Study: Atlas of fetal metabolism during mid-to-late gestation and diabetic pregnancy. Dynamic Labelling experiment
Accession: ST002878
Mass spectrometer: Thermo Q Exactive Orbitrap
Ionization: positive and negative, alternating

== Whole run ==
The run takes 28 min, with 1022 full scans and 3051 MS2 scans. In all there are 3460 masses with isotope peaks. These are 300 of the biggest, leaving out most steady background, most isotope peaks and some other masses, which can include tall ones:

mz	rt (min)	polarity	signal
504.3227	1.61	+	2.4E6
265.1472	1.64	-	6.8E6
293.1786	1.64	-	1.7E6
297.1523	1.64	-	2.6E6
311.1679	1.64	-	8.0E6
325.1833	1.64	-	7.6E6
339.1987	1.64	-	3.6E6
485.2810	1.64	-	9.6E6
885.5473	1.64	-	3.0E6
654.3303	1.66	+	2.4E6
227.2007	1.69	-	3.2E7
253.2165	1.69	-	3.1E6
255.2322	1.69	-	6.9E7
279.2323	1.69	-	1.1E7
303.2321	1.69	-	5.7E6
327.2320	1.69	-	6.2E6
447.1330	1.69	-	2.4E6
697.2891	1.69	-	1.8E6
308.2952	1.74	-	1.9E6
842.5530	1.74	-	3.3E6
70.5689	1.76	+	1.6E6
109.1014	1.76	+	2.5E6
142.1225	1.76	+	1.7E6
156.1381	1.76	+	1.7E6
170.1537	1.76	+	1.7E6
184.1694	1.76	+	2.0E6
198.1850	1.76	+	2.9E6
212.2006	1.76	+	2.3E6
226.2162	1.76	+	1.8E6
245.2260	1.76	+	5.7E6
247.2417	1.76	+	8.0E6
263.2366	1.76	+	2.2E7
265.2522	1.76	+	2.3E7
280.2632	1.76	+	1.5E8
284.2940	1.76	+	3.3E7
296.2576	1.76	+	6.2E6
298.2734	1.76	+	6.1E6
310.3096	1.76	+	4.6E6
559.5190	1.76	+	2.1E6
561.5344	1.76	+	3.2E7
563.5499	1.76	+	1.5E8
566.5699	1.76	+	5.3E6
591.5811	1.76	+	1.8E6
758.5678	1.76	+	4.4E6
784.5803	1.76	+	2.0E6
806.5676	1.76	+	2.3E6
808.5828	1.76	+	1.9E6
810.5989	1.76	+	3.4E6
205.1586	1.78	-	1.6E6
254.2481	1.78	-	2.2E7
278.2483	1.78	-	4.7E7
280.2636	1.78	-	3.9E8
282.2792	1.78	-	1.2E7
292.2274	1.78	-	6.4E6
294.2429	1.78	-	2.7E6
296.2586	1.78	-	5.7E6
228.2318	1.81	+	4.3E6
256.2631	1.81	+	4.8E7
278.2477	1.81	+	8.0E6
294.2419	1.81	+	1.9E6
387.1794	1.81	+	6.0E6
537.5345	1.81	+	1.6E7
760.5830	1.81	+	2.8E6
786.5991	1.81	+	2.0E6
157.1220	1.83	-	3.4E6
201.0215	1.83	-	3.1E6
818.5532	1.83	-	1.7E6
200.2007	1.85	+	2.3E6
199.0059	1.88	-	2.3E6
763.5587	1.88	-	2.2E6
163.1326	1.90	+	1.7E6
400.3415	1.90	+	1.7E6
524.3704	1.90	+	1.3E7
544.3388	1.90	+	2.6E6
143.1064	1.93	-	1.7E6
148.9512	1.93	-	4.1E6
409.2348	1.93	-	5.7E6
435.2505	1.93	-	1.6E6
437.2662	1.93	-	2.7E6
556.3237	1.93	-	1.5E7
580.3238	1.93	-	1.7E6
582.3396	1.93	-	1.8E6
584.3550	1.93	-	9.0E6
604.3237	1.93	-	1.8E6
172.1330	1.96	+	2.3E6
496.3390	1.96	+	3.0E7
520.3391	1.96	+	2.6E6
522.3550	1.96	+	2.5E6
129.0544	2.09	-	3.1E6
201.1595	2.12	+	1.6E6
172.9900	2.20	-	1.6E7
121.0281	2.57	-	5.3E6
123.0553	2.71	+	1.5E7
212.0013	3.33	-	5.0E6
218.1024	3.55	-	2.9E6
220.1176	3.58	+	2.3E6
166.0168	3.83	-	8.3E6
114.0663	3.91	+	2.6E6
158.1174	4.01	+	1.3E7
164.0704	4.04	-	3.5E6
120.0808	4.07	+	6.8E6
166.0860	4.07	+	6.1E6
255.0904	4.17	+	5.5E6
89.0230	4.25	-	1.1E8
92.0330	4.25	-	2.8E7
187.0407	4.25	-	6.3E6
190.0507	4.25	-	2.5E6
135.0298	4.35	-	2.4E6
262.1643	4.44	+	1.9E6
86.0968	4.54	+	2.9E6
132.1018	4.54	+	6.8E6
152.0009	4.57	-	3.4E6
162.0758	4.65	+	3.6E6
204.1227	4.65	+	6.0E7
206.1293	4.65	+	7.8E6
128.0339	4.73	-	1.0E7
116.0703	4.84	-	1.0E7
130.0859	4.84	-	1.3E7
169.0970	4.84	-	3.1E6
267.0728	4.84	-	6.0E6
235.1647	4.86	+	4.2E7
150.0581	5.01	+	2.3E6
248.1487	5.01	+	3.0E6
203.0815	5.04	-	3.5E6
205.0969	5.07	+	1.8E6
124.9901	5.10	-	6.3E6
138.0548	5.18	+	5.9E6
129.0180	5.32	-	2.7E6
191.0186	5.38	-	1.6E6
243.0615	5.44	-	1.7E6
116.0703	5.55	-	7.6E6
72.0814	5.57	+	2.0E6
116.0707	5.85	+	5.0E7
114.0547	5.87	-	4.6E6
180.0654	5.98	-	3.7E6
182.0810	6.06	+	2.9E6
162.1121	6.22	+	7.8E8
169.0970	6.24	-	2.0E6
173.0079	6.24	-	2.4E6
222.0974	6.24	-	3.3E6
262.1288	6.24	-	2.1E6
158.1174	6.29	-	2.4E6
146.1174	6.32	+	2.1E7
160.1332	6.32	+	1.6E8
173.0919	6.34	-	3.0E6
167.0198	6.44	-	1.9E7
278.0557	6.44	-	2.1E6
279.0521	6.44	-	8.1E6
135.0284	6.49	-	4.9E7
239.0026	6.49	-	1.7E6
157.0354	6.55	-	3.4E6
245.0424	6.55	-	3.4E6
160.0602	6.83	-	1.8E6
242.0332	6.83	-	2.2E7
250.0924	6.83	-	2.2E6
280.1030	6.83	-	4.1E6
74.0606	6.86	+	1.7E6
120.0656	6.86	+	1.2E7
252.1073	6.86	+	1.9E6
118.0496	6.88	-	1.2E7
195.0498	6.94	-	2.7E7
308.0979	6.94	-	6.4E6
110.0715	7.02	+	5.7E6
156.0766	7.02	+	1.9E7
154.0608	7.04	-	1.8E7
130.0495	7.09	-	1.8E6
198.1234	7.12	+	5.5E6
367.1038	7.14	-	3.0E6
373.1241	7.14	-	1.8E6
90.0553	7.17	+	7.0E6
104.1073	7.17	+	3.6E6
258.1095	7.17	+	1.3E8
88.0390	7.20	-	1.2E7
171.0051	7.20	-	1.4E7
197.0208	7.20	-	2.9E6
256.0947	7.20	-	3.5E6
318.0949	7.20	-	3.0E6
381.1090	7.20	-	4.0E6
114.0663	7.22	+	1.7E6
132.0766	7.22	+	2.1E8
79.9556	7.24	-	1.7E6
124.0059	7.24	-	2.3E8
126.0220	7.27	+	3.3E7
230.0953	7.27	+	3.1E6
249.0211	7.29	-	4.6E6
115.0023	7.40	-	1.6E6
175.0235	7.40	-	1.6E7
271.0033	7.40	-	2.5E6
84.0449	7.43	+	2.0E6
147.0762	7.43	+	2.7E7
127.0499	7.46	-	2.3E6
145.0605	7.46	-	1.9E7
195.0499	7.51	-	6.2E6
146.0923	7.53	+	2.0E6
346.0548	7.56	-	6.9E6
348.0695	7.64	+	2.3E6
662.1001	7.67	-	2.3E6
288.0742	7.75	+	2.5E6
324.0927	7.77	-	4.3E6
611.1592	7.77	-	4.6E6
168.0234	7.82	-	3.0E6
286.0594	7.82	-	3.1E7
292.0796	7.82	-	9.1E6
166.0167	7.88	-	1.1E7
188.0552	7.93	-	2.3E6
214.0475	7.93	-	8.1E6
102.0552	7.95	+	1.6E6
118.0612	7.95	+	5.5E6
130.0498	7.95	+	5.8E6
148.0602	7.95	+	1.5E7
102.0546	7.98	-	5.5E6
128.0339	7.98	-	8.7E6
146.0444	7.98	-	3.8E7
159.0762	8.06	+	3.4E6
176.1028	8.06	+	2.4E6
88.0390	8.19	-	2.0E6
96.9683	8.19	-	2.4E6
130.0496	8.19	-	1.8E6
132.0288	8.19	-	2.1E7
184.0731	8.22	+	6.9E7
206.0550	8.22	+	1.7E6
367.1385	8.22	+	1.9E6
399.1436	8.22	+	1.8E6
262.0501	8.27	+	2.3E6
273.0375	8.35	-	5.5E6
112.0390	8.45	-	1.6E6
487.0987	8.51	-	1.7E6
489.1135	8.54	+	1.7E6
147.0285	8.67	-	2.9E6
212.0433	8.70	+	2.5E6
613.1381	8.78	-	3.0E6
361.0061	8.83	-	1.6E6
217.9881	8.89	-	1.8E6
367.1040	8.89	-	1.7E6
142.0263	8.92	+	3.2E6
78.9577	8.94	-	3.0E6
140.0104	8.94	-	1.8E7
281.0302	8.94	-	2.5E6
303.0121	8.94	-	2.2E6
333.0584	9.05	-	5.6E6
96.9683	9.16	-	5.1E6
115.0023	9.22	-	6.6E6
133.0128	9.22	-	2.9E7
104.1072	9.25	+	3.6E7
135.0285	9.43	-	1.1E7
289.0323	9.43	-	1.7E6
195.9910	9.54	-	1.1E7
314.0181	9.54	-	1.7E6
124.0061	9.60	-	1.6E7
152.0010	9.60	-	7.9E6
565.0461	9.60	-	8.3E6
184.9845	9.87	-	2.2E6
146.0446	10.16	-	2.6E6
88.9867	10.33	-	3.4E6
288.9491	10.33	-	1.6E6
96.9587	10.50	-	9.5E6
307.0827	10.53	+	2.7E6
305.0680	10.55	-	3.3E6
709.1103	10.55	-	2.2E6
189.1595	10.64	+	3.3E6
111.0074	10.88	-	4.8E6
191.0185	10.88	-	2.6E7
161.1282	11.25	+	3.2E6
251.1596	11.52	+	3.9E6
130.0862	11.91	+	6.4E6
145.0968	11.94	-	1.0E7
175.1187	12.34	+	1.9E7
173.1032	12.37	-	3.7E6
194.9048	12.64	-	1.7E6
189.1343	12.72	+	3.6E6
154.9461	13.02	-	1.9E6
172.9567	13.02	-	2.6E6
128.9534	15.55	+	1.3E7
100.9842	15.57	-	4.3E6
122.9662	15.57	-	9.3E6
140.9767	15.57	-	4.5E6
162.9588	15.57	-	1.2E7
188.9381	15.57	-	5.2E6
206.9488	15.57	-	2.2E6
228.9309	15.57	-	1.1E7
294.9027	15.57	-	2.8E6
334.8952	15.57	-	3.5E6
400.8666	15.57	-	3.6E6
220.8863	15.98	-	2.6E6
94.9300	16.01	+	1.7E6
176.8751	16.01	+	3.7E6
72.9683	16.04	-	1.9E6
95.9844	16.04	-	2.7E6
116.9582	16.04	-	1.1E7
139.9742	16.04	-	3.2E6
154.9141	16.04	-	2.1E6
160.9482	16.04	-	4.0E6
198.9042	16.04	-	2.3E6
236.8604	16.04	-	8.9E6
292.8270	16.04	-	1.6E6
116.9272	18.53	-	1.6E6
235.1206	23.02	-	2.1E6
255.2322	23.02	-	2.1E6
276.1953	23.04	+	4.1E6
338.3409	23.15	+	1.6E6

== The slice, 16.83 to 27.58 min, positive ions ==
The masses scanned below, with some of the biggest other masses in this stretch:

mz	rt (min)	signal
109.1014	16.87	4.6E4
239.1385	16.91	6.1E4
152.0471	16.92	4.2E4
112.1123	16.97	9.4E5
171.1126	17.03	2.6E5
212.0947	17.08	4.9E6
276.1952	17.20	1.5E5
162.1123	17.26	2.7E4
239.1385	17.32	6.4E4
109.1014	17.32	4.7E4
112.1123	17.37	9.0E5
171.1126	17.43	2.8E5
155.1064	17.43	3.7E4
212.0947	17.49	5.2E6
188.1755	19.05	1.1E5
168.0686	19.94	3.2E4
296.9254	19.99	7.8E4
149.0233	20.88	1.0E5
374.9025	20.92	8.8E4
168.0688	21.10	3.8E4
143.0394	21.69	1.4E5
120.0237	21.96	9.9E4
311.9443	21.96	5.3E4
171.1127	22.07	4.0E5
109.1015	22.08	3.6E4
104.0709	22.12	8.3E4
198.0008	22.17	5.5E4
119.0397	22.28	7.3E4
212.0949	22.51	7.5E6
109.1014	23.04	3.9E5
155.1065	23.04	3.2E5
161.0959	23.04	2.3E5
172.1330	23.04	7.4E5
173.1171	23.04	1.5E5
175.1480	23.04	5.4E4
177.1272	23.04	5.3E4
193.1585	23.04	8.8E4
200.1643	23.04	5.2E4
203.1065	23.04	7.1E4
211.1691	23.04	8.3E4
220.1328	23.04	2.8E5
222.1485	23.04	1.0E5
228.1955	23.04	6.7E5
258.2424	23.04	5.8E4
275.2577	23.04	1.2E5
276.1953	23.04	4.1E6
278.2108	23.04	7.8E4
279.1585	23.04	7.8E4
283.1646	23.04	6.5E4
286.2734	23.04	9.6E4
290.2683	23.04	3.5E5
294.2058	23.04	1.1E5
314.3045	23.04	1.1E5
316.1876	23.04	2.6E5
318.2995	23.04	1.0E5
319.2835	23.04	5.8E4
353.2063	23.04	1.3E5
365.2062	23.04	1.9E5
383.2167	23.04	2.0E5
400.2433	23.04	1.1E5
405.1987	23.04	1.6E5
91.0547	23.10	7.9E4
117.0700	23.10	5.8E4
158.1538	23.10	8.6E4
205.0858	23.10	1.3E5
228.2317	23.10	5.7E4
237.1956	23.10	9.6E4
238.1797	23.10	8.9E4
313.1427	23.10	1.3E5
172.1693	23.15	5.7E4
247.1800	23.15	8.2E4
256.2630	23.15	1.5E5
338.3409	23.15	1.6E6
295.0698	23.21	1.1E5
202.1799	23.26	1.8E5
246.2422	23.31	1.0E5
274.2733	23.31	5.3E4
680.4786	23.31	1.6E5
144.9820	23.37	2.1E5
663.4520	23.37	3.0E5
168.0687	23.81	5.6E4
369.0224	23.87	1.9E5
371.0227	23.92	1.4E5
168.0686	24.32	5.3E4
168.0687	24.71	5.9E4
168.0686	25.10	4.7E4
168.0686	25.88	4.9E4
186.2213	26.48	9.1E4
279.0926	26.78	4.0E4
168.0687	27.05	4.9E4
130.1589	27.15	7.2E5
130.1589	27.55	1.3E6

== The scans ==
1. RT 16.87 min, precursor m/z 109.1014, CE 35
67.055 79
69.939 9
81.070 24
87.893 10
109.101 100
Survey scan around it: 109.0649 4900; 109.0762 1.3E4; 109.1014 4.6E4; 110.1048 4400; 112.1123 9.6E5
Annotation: The ion is C8H13+.
Peaks: 109.101 = C8H13+ precursor | 81.070 = C6H9+ | 67.055 = C5H7+

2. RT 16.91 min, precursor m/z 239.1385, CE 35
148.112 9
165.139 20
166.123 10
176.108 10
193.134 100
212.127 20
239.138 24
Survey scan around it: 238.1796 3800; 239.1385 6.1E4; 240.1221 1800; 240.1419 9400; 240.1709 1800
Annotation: The ion is C12H19N2O3+. Likely class: Carboxylic acids and derivatives.
Peaks: 239.138 = C12H19N2O3+ precursor | 212.127 = C11H18NO3+ | 193.134 = C11H17N2O+ | 176.108 = C11H14NO+ | 166.123 = C10H16NO+ | 165.139 = C10H17N2+ | 148.112 = C10H14N+
Possible structures for C12H18N2O3 [M+H]+ (probability): O=C(O)C1C2CNCC(C2)C2CCCC(=O)N21 (0.04) | 2-amino-6-(2-formyl-5-methylpyrrol-1-yl)hexanoic acid, Cc1ccc(C=O)n1CCCCC(N)C(=O)O (in silico) (0.04) | O=C(O)C1CC2(CN1)CC1(CCCC1)NC2=O (0.03) | something else (0.89)

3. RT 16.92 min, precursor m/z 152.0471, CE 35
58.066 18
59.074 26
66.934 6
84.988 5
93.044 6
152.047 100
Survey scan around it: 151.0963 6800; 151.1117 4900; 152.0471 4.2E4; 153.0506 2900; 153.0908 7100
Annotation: Small ions: 58.066 C3H8N+. Candidate ion formulas, none certain: C5H11ClNO2+, score 0.11; C4H11NO3P+, score 0.09.

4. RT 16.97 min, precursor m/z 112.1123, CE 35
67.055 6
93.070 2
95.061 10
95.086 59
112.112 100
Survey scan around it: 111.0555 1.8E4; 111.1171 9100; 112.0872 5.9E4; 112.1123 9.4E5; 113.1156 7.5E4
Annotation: The ion is C7H14N+.
Peaks: 112.112 = C7H14N+ precursor | 95.086 = C7H11+ | 67.055 = C5H7+

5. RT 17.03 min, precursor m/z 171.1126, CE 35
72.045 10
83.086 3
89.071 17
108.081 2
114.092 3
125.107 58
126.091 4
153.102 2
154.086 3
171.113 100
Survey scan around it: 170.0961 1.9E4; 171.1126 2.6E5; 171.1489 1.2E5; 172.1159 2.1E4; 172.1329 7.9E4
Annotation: The ion is C8H15N2O2+.
Peaks: 171.113 = C8H15N2O2+ precursor | 154.086 = C8H12NO2+ | 126.091 = C7H12NO+ | 125.107 = C7H13N2+ | 114.092 = C6H12NO+ | 89.071 = C3H9N2O+ | 83.086 = C6H11+ | 72.045 = C3H6NO+

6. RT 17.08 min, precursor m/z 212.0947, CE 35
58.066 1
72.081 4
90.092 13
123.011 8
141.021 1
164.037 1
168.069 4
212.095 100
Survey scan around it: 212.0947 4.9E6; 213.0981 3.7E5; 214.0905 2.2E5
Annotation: The ion is C7H18NO4S+. Likely class: Organic sulfonic acids and derivatives.
Peaks: 212.095 = C7H18NO4S+ precursor | 168.069 = C5H14NO3S+ | 164.037 = C5H10NO3S+ | 141.021 = C3H9O4S+ | 123.011 = C3H7O3S+ | 90.092 = C4H12NO+ | 72.081 = C4H10N+ | 58.066 = C3H8N+

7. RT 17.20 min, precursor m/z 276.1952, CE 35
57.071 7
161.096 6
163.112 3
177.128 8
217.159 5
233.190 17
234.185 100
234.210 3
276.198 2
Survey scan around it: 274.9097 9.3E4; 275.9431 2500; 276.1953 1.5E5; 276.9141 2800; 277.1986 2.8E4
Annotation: The ion is C17H26NO2+.
Peaks: 276.198 = C17H26NO2+ precursor | 234.185 = C15H24NO+ | 233.190 = C16H25O+ | 217.159 = C15H21O+ | 177.128 = C12H17O+ | 161.096 = C11H13O+ | 57.071 = C4H9+

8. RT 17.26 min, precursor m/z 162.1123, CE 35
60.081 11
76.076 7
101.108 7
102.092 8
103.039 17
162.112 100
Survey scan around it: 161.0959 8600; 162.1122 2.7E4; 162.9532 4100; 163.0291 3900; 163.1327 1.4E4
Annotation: The ion is C7H16NO3+.
Peaks: 162.112 = C7H16NO3+ precursor | 103.039 = C4H7O3+ | 102.092 = C5H12NO+ | 76.076 = C3H10NO+ | 60.081 = C3H10N+

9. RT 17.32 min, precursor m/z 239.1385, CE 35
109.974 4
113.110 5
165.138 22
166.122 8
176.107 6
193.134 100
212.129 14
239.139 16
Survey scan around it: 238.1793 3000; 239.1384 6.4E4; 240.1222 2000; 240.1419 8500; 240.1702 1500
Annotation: The ion is C12H19N2O3+.
Peaks: 239.139 = C12H19N2O3+ precursor | 212.129 = C11H18NO3+ | 193.134 = C11H17N2O+ | 176.107 = C11H14NO+ | 166.122 = C10H16NO+ | 165.138 = C10H17N2+
Possible structures for C12H18N2O3 [M+H]+ (probability): O=C(O)C1C2CNCC(C2)C2CCCC(=O)N21 (0.04) | 2-amino-6-(2-formyl-5-methylpyrrol-1-yl)hexanoic acid, Cc1ccc(C=O)n1CCCCC(N)C(=O)O (in silico) (0.04) | O=C(O)C1CC2(CN1)CC1(CCCC1)NC2=O (0.03) | something else (0.89)

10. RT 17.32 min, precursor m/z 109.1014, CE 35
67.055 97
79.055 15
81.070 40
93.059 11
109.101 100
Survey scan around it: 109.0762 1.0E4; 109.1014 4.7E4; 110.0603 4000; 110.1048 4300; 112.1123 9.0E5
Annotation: The ion is C8H13+.
Peaks: 109.101 = C8H13+ precursor | 81.070 = C6H9+ | 79.055 = C6H7+ | 67.055 = C5H7+

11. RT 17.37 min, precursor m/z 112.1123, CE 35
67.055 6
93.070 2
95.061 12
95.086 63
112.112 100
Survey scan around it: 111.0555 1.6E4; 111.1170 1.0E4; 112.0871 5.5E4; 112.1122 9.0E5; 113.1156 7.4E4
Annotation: The ion is C7H14N+.
Peaks: 112.112 = C7H14N+ precursor | 95.086 = C7H11+ | 67.055 = C5H7+

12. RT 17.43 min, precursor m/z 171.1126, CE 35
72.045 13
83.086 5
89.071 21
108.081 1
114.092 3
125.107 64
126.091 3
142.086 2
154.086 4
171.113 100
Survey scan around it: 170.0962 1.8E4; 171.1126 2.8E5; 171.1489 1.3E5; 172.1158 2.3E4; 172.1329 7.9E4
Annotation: The ion is C8H15N2O2+.
Peaks: 171.113 = C8H15N2O2+ precursor | 154.086 = C8H12NO2+ | 126.091 = C7H12NO+ | 125.107 = C7H13N2+ | 114.092 = C6H12NO+ | 89.071 = C3H9N2O+ | 83.086 = C6H11+ | 72.045 = C3H6NO+

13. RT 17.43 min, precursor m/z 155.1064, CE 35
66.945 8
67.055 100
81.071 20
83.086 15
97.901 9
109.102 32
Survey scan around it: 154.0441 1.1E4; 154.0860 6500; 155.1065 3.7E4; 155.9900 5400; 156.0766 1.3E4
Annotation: Ion C9H15O2+, likely [M+H]+ of C9H14O2; structure open.
Peaks: 109.102 = C8H13+ | 83.086 = C6H11+ | 81.071 = C6H9+ | 67.055 = C5H7+

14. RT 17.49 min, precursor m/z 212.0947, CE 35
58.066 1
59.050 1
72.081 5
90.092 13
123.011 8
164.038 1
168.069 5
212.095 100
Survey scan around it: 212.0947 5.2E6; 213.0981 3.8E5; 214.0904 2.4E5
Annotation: The ion is C7H18NO4S+. Likely class: Organic sulfonic acids and derivatives.
Peaks: 212.095 = C7H18NO4S+ precursor | 168.069 = C5H14NO3S+ | 164.038 = C5H10NO3S+ | 123.011 = C3H7O3S+ | 90.092 = C4H12NO+ | 72.081 = C4H10N+ | 59.050 = C3H7O+ | 58.066 = C3H8N+

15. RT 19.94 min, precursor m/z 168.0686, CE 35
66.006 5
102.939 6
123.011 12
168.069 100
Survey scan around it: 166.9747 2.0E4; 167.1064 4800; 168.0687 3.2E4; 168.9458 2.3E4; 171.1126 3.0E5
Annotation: Tentative composition C5H14NO3S+. Likely class: Organic sulfonic acids and derivatives.
Peaks: 168.069 = C5H14NO3S+ precursor | 123.011 = C3H7O3S+

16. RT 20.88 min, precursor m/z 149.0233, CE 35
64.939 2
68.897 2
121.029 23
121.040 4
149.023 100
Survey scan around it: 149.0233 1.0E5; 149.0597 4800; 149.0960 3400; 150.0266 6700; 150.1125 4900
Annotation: Tentative composition C8H5O3+.
Peaks: 149.023 = C8H5O3+ precursor | 121.029 = C7H5O2+

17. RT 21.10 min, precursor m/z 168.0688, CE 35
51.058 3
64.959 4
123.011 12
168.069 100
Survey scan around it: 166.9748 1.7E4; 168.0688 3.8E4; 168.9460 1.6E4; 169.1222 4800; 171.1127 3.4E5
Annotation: The ion is C5H14NO3S+. May be an in-source fragment.
Peaks: 168.069 = C5H14NO3S+ precursor | 123.011 = C3H7O3S+

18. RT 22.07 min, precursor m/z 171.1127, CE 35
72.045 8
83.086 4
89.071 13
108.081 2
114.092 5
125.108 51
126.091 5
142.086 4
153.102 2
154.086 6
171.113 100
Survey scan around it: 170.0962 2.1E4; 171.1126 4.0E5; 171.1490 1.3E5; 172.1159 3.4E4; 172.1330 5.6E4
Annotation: The ion is C8H15N2O2+.
Peaks: 171.113 = C8H15N2O2+ precursor | 154.086 = C8H12NO2+ | 142.086 = C7H12NO2+ | 126.091 = C7H12NO+ | 125.108 = C7H13N2+ | 114.092 = C6H12NO+ | 89.071 = C3H9N2O+ | 83.086 = C6H11+ | 72.045 = C3H6NO+

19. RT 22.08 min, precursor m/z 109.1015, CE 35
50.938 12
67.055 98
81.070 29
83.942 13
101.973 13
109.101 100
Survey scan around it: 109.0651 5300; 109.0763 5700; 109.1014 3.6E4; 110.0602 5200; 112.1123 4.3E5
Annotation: The ion is C8H13+.
Peaks: 109.101 = C8H13+ precursor | 81.070 = C6H9+ | 67.055 = C5H7+
Possible structures for C8H14O [M+H-H2O]+ (probability): sulcatone, CC(=O)CCC=C(C)C (0.06) | something else (0.94)

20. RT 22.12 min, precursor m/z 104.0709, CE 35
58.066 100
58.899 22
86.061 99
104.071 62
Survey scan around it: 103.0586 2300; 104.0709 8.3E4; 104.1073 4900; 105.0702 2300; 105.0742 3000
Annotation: The ion is C4H10NO2+.
Peaks: 104.071 = C4H10NO2+ precursor | 86.061 = C4H8NO+ | 58.066 = C3H8N+
Possible structures for C4H9NO2 [M+H]+ (probability): 1-amino-1-hydroxybutan-2-one, CCC(=O)C(N)O (0.23) | azetidin-1-ylmethanediol, OC(O)N1CCC1 (0.12) | 3-aminoisobutanoic acid, CC(CN)C(=O)O (0.03) | something else (0.62)

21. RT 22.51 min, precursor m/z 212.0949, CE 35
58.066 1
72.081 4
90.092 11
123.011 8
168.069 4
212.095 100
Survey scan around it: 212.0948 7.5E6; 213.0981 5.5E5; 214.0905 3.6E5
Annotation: The ion is C7H18NO4S+. Likely class: Organic sulfonic acids and derivatives.
Peaks: 212.095 = C7H18NO4S+ precursor | 168.069 = C5H14NO3S+ | 123.011 = C3H7O3S+ | 90.092 = C4H12NO+ | 72.081 = C4H10N+ | 58.066 = C3H8N+

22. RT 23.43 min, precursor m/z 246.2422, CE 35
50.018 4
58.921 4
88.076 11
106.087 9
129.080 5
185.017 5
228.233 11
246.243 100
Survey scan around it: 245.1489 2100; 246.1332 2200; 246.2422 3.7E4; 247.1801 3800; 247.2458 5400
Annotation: The ion is C14H32NO2+. Likely class: Fatty Acyls.
Peaks: 246.243 = C14H32NO2+ precursor | 228.233 = C14H30NO+

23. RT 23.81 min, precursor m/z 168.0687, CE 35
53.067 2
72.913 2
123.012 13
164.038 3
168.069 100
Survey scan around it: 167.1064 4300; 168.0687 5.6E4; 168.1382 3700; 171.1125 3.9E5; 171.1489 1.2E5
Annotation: Tentative composition C5H14NO3S+. May be an in-source fragment.
Peaks: 168.069 = C5H14NO3S+ precursor | 123.012 = C3H7O3S+

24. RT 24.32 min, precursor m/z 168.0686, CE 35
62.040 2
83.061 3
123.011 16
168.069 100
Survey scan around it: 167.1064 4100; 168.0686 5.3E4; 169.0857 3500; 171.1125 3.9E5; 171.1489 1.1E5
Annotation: Tentative composition C5H14NO3S+. May be an in-source fragment.
Peaks: 168.069 = C5H14NO3S+ precursor | 123.011 = C3H7O3S+

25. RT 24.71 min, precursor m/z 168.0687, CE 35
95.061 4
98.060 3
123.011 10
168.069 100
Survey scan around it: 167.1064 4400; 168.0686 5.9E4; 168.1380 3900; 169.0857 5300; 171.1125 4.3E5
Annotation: The ion is C5H14NO3S+. May be an in-source fragment.
Peaks: 168.069 = C5H14NO3S+ precursor | 123.011 = C3H7O3S+ | 98.060 = C5H8NO+

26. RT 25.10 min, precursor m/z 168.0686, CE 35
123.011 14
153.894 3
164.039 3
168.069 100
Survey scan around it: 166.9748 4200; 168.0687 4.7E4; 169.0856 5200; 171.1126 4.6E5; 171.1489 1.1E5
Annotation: Tentative composition C5H14NO3S+.
Peaks: 168.069 = C5H14NO3S+ precursor | 123.011 = C3H7O3S+

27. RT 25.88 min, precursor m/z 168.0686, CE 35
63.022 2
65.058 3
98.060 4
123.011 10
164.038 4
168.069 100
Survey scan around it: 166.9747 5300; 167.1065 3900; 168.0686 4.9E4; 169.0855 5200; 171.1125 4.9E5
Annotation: Tentative composition C5H14NO3S+. May be an in-source fragment.
Peaks: 168.069 = C5H14NO3S+ precursor | 123.011 = C3H7O3S+ | 98.060 = C5H8NO+

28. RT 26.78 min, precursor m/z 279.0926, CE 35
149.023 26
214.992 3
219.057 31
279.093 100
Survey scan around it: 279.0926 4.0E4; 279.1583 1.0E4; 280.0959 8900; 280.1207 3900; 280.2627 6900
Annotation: The ion is C18H16OP+. A better scan would help confirm this.

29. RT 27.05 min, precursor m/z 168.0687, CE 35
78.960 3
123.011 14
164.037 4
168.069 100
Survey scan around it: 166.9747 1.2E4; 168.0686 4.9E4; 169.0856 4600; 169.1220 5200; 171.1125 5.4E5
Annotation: Tentative composition C5H14NO3S+. Likely class: Organic sulfonic acids and derivatives.
Peaks: 168.069 = C5H14NO3S+ precursor | 123.011 = C3H7O3S+

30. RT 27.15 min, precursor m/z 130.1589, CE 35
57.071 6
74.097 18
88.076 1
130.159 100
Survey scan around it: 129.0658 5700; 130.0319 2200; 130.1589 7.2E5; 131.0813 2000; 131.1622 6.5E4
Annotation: The ion is C8H20N+. Likely class: Organonitrogen compounds.
Peaks: 130.159 = C8H20N+ precursor | 74.097 = C4H12N+ | 57.071 = C4H9+

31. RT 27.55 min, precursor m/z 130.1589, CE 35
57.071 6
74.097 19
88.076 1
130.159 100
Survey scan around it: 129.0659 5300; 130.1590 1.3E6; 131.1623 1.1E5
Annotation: The ion is C8H20N+. Likely class: Organonitrogen compounds.
Peaks: 130.159 = C8H20N+ precursor | 74.097 = C4H12N+ | 57.071 = C4H9+

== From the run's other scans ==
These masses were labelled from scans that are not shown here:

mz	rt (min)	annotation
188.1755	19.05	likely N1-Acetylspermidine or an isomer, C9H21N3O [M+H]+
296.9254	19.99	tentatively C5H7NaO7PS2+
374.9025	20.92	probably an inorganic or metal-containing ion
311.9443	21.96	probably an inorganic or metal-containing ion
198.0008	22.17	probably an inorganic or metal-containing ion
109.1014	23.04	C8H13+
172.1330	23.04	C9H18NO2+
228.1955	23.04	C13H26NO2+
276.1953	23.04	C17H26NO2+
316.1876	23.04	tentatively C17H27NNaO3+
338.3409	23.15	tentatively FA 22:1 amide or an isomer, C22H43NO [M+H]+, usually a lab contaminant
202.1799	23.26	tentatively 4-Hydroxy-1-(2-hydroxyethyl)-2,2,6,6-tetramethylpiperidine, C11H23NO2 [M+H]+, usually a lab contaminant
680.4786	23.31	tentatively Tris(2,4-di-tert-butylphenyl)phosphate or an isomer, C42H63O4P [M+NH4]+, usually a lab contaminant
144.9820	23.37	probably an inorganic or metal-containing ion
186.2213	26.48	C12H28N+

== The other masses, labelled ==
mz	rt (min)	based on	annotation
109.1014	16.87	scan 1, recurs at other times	C8H13+ (perhaps background, or a peak's tail)
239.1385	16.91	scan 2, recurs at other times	C12H19N2O3+ (perhaps background, or a peak's tail)
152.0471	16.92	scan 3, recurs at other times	unknown (perhaps background, or a peak's tail)
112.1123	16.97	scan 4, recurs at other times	C7H14N+ (perhaps background, or a peak's tail)
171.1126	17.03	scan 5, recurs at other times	C8H15N2O2+ (perhaps background, or a peak's tail)
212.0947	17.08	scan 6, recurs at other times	C7H18NO4S+ (perhaps background, or a peak's tail)
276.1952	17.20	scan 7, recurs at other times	C17H26NO2+ (perhaps background, or a peak's tail)
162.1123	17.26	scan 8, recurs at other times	C7H16NO3+ (perhaps background, or a peak's tail)
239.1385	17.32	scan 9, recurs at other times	C12H19N2O3+ (perhaps background, or a peak's tail)
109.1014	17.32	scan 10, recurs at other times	C8H13+ (perhaps background, or a peak's tail)
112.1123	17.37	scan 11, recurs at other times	C7H14N+ (perhaps background, or a peak's tail)
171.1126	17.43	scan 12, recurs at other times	C8H15N2O2+ (perhaps background, or a peak's tail)
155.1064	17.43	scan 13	probably C9H14O2 [M+H]+
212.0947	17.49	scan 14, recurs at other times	C7H18NO4S+ (perhaps background, or a peak's tail)
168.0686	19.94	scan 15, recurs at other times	tentatively C5H14NO3S+ (perhaps background, or a peak's tail)
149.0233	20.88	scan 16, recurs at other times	tentatively C8H5O3+ (perhaps background, or a peak's tail)
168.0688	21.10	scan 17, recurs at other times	probably C5H14NO3S+ (perhaps background, or a peak's tail)
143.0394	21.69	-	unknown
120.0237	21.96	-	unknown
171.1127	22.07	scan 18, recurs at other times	C8H15N2O2+ (perhaps background, or a peak's tail)
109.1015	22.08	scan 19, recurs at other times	C8H13+ (perhaps background, or a peak's tail)
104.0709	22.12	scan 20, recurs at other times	C4H10NO2+ (perhaps background, or a peak's tail)
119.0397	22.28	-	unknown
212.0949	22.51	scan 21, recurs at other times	C7H18NO4S+ (perhaps background, or a peak's tail)
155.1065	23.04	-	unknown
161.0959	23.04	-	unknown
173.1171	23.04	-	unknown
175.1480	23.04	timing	probably [M+H-2H2O]+ of the molecule that gives 228.1955 (C13H22O2)
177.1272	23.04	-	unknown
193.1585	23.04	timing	probably [M+H-H2O]+ of the molecule that gives 228.1955 (C13H22O2)
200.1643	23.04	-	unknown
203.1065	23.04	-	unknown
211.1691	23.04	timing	probably [M+H]+ of the molecule that gives 228.1955 (C13H22O2)
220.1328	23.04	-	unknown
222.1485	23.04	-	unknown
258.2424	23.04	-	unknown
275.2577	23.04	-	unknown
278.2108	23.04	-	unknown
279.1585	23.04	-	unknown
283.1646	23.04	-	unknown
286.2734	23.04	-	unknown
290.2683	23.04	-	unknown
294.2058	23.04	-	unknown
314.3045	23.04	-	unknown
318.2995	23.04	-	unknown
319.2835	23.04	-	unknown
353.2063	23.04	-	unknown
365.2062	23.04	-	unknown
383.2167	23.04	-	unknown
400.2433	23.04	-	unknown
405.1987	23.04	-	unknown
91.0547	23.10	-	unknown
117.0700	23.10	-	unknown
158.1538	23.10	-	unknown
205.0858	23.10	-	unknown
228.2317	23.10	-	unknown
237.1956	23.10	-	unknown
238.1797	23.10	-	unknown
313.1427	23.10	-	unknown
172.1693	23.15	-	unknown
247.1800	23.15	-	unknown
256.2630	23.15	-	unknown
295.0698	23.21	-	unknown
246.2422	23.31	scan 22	C14H32NO2+
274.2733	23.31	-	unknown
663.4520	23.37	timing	probably [M+H]+ of the molecule that gives 680.4786 (tentatively Tris(2,4-di-tert-butylphenyl)phosphate or an isomer), usually a lab contaminant
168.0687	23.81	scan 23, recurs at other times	tentatively C5H14NO3S+ (perhaps background, or a peak's tail)
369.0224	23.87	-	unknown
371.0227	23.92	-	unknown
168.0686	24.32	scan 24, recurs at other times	tentatively C5H14NO3S+ (perhaps background, or a peak's tail)
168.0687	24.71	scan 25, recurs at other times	probably C5H14NO3S+ (perhaps background, or a peak's tail)
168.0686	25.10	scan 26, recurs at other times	tentatively C5H14NO3S+ (perhaps background, or a peak's tail)
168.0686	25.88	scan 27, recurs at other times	tentatively C5H14NO3S+ (perhaps background, or a peak's tail)
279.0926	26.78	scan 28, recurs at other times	probably C18H16OP+ (perhaps background, or a peak's tail)
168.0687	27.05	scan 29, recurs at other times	tentatively C5H14NO3S+ (perhaps background, or a peak's tail)
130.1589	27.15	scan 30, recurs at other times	C8H20N+ (perhaps background, or a peak's tail)
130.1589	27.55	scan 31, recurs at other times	C8H20N+ (perhaps background, or a peak's tail)

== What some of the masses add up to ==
- At 23.04 min, 4 masses probably come from one molecule, C13H22O2: 228.1955 [M+NH4]+, 211.1691 [M+H]+, 193.1585 [M+H-H2O]+ and 175.1480 [M+H-2H2O]+.
- At 23.31 min, 2 masses probably come from one molecule, tentatively Tris(2,4-di-tert-butylphenyl)phosphate or an isomer (C42H63O4P), usually a lab contaminant: 680.4786 [M+NH4]+ and 663.4520 [M+H]+.